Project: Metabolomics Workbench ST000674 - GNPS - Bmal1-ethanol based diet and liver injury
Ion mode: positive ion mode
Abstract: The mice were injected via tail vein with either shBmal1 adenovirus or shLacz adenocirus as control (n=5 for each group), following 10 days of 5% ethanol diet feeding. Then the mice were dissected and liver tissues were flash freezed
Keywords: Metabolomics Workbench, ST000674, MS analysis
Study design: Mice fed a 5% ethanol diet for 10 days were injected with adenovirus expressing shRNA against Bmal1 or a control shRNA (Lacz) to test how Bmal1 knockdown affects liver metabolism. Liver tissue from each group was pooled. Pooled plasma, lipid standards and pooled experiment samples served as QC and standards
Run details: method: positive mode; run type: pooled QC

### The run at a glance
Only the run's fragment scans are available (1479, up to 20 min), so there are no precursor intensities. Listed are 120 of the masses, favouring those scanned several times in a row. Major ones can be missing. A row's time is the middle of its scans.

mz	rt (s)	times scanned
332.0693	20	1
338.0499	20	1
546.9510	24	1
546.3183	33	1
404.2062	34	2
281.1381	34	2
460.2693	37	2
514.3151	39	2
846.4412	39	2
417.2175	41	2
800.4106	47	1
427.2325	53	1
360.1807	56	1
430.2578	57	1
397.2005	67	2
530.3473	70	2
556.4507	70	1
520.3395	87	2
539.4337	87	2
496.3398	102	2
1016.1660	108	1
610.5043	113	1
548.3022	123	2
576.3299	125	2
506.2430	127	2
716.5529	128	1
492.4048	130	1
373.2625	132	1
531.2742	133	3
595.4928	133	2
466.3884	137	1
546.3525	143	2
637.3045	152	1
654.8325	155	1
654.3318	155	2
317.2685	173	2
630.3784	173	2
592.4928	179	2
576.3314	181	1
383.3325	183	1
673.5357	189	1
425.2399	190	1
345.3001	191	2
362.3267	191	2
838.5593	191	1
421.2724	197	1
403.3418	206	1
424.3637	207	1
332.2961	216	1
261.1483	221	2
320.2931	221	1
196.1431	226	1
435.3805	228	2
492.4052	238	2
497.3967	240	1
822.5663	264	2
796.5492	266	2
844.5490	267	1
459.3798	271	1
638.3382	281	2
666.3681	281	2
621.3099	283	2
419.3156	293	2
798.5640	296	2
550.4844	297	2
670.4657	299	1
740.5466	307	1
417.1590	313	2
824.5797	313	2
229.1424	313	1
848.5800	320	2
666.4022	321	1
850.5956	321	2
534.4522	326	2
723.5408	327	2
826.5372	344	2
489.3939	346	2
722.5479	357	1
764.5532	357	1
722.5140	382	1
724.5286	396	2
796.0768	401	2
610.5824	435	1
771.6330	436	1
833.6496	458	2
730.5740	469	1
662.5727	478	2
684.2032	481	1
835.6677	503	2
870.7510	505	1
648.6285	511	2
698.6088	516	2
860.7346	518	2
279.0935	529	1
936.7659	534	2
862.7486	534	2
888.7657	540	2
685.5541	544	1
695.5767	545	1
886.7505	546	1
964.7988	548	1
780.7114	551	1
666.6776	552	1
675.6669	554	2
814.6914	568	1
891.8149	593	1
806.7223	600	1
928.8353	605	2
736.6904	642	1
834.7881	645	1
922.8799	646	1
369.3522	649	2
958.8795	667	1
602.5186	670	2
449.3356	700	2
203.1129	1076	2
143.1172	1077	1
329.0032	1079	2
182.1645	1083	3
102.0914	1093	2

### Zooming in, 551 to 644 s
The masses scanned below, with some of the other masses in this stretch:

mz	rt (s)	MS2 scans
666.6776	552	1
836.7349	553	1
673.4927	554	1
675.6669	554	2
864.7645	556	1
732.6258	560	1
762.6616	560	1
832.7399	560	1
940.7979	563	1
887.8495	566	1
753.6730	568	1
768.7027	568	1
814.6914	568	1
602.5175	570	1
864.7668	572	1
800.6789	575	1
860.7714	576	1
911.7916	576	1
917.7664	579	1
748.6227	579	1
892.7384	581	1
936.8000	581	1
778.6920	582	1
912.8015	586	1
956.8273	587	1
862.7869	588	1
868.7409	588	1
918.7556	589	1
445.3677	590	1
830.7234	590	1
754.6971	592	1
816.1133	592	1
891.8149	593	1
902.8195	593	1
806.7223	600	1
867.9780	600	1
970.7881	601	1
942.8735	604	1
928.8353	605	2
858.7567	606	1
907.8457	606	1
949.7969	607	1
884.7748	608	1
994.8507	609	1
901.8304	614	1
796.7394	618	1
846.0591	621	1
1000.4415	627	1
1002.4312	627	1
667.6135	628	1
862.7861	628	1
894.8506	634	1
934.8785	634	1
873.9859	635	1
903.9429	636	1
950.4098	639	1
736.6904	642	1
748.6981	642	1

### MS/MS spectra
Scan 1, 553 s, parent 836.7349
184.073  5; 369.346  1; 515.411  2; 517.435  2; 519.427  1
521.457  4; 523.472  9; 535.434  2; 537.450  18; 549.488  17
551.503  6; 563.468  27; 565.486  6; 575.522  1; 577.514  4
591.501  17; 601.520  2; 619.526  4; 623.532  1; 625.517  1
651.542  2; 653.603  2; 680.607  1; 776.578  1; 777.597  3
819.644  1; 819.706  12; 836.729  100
Ion C51H98NO7+, likely [M+NH4]+ of C51H94O7; structure open. (p = 0.96).
Annotated peaks:
836.729 C51H98NO7+ (precursor)
819.706 C51H95O7+
591.501 C37H67O5+
575.522 C34H71O6+
565.486 C35H65O5+
563.468 C35H63O5+
551.503 C35H67O4+
549.488 C35H65O4+
537.450 C33H61O5+
535.434 C33H59O5+
523.472 C33H63O4+
521.457 C33H61O4+
519.427 C29H59O7+

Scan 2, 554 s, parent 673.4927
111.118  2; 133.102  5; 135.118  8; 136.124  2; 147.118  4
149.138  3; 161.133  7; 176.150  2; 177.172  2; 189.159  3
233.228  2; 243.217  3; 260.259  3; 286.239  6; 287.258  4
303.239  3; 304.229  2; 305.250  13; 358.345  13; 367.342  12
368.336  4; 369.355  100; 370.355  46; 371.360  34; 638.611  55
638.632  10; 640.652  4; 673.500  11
Low-mass fragments fit 161.133 C12H17+, 135.118 C10H15+.

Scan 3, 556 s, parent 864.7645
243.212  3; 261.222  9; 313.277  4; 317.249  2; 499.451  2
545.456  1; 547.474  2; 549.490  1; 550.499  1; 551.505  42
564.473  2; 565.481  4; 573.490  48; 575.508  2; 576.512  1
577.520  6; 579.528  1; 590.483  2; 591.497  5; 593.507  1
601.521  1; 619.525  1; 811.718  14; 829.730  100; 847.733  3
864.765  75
Ion C53H102NO7+, likely [M+NH4]+ of C53H98O7; structure open. (p = 0.81). Likely class: Glycerolipids.
Annotated peaks:
864.765 C53H102NO7+ (precursor)
829.730 C53H97O6+
811.718 C53H95O5+
591.497 C37H67O5+
577.520 C37H69O4+
551.505 C35H67O4+
261.222 C18H29O+

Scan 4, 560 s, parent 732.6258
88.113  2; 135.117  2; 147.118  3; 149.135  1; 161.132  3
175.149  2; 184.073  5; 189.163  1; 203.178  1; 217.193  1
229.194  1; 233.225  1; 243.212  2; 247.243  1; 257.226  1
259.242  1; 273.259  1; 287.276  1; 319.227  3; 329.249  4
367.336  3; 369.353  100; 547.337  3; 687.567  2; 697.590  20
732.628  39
Tentatively the lipid CE 22:5;O (C49H78O3, [M+NH4]+). (p = 0.69).
Annotated peaks:
732.628 C49H82NO3+ (precursor)
697.590 C49H77O2+
369.353 C27H45+

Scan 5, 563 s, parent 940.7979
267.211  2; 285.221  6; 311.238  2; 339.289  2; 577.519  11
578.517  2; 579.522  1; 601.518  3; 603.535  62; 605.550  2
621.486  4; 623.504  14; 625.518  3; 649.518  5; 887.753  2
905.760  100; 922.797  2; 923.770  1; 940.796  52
Tentative composition C59H106NO7+.
Annotated peaks:
940.796 C59H106NO7+ (precursor)
905.760 C59H101O6+
623.504 C41H67O4+
603.535 C39H71O4+
577.519 C37H69O4+
285.221 C20H29O+

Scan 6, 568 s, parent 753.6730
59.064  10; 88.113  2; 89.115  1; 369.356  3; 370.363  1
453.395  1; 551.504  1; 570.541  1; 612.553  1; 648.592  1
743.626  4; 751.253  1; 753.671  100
Composition C45H89N2O6+; not identified further. Another ion of the same compound would help confirm this.

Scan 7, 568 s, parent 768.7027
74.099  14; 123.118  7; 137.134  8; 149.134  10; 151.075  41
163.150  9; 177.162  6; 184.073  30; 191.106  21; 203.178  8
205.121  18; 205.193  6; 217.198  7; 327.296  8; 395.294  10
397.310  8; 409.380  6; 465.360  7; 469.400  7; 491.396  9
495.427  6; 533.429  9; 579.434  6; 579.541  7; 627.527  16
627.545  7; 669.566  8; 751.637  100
Low-mass fragments fit 163.150 C12H19+, 149.134 C11H17+, 123.118 C9H15+.

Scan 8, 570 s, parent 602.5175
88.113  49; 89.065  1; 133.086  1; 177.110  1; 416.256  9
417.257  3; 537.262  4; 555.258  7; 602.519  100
Ranked ion formulas (unconfirmed): C38H68NO4+ 0.18. Low-mass fragments fit 88.113 C5H14N+.

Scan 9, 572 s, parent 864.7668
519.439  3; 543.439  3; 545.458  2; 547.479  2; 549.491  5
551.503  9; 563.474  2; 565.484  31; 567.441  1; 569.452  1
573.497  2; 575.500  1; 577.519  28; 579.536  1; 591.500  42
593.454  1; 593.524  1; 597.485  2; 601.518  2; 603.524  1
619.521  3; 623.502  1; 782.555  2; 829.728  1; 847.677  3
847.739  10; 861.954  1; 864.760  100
Tentative composition C53H102NO7+.
Annotated peaks:
864.760 C53H102NO7+ (precursor)
847.739 C53H99O7+
591.500 C37H67O5+
577.519 C37H69O4+
565.484 C35H65O5+
551.503 C35H67O4+
549.491 C35H65O4+
519.439 C33H59O4+

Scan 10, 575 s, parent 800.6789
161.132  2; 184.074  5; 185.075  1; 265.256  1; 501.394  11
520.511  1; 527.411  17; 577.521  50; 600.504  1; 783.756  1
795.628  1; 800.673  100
Tentative composition C50H90NO6+.
Annotated peaks:
800.673 C50H90NO6+ (precursor)
577.521 C37H69O4+
527.411 C34H55O4+
501.394 C32H53O4+
161.132 C12H17+

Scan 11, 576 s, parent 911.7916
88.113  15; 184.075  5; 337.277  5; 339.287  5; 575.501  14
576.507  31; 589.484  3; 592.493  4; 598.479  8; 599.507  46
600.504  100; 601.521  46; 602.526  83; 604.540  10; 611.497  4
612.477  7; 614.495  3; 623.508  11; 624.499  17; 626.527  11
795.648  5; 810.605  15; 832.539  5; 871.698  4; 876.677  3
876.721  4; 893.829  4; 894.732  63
Tentative composition C58H104NO6+. What was isolated is the M+1 isotope of that ion. (p = 0.73)

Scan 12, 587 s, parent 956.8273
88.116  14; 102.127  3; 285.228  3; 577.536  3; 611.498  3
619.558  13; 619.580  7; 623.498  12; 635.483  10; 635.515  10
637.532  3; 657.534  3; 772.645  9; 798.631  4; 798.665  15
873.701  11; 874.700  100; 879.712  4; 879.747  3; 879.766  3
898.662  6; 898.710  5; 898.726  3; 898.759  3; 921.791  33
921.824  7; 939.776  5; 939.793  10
Tentative composition C60H110NO7+.

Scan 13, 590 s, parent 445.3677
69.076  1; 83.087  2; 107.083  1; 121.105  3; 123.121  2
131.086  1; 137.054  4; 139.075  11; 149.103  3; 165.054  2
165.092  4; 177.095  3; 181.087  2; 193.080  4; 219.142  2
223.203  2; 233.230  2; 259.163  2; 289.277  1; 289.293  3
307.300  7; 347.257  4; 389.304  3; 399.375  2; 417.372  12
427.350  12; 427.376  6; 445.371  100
Tentative composition C29H49O3+. A better scan would help confirm this.

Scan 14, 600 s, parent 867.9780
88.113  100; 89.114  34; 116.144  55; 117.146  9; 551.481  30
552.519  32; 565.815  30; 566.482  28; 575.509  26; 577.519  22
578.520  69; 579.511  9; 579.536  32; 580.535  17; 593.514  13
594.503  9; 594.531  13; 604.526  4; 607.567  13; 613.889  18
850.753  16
Low-mass fragments fit 116.144 C7H18N+, 88.113 C5H14N+.

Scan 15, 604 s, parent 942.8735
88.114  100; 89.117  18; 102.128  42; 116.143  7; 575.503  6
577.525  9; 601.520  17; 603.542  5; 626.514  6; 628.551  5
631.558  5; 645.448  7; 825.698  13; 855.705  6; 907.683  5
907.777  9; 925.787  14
Low-mass fragments fit 116.143 C7H18N+, 102.128 C6H16N+, 88.114 C5H14N+.

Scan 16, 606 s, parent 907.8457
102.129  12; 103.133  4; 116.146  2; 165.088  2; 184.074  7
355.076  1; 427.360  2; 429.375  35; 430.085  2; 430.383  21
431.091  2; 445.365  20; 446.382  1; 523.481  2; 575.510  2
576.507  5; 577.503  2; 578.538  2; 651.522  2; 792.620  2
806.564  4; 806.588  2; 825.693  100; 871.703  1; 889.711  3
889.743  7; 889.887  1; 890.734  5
Composition C56H111N2O6+; not identified further. Another ion of the same compound would help confirm this.

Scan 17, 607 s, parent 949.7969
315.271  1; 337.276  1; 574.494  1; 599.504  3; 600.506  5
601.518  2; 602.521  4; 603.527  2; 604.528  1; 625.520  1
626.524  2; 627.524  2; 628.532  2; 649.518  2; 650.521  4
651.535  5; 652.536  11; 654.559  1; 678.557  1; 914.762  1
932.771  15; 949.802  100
Tentative composition C60H105N2O6+. Another ion of the same compound would help confirm this. (p = 0.76).
Annotated peaks:
949.802 C60H105N2O6+ (precursor)
932.771 C60H102NO6+
914.762 C60H100NO5+
652.536 C42H70NO4+
650.521 C42H68NO4+
628.532 C40H70NO4+
627.524 C40H69NO4+•
603.527 C41H67N2O+
337.276 C21H37O3+

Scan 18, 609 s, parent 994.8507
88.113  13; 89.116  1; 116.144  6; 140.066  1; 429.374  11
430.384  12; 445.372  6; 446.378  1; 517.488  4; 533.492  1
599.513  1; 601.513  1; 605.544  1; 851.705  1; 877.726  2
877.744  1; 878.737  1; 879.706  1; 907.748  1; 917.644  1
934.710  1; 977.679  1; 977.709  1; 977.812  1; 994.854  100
Low-mass fragments fit 116.144 C7H18N+, 88.113 C5H14N+.

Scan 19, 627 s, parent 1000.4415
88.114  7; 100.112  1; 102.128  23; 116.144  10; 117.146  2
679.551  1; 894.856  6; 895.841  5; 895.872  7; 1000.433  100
Low-mass fragments fit 116.144 C7H18N+, 102.128 C6H16N+.

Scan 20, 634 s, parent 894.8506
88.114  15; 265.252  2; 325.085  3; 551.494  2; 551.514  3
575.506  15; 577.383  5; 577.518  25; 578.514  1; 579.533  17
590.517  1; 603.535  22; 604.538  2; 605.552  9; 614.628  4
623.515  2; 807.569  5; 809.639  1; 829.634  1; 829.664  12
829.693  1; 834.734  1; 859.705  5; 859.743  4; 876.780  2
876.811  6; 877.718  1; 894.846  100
Composition C56H112NO6+; not identified further.

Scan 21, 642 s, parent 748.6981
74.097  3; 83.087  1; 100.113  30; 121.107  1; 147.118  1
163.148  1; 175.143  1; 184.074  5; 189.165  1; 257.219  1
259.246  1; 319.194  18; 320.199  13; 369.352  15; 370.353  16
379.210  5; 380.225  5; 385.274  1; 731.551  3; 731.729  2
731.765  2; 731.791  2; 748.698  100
Tentative composition C51H90NO2+.

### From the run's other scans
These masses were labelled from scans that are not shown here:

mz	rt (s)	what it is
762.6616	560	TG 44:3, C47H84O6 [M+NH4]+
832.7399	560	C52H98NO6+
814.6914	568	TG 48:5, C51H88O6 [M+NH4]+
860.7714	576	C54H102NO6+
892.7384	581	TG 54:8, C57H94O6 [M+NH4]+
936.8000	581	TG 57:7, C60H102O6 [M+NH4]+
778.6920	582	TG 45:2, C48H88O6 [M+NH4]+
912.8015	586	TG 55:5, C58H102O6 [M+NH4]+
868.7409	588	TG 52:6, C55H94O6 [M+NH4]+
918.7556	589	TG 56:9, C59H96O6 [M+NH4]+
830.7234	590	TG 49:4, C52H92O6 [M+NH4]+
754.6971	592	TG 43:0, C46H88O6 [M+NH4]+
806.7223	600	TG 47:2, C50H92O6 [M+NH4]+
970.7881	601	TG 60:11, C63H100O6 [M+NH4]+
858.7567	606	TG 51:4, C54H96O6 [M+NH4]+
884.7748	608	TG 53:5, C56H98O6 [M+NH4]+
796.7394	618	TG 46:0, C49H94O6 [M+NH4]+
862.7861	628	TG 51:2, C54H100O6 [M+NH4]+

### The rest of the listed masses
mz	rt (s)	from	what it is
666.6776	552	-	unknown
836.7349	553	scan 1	probably C51H94O7 [M+NH4]+
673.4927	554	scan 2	unknown
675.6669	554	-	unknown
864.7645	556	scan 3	probably C53H98O7 [M+NH4]+
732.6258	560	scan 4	tentatively CE 22:5;O, C49H78O3 [M+NH4]+
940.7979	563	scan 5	tentatively C59H106NO7+
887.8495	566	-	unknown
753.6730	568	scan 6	probably C45H89N2O6+
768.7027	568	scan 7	unknown
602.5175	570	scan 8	unknown
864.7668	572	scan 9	tentatively C53H102NO7+
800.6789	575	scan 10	tentatively C50H90NO6+
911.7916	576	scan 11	perhaps an isotope peak of C58H104NO6+
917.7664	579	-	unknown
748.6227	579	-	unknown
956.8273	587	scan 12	tentatively C60H110NO7+
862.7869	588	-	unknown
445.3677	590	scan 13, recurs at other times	tentatively C29H49O3+ (perhaps background, or a peak's tail)
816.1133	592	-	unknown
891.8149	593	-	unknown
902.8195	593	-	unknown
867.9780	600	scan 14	unknown
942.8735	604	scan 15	unknown
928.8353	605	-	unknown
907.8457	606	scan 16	probably C56H111N2O6+
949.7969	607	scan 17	tentatively C60H105N2O6+
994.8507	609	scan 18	unknown
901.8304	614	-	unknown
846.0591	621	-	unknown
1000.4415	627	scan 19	unknown
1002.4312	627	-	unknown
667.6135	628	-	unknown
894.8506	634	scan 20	probably C56H112NO6+
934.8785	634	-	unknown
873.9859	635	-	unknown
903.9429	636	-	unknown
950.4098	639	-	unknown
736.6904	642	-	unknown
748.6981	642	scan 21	tentatively C51H90NO2+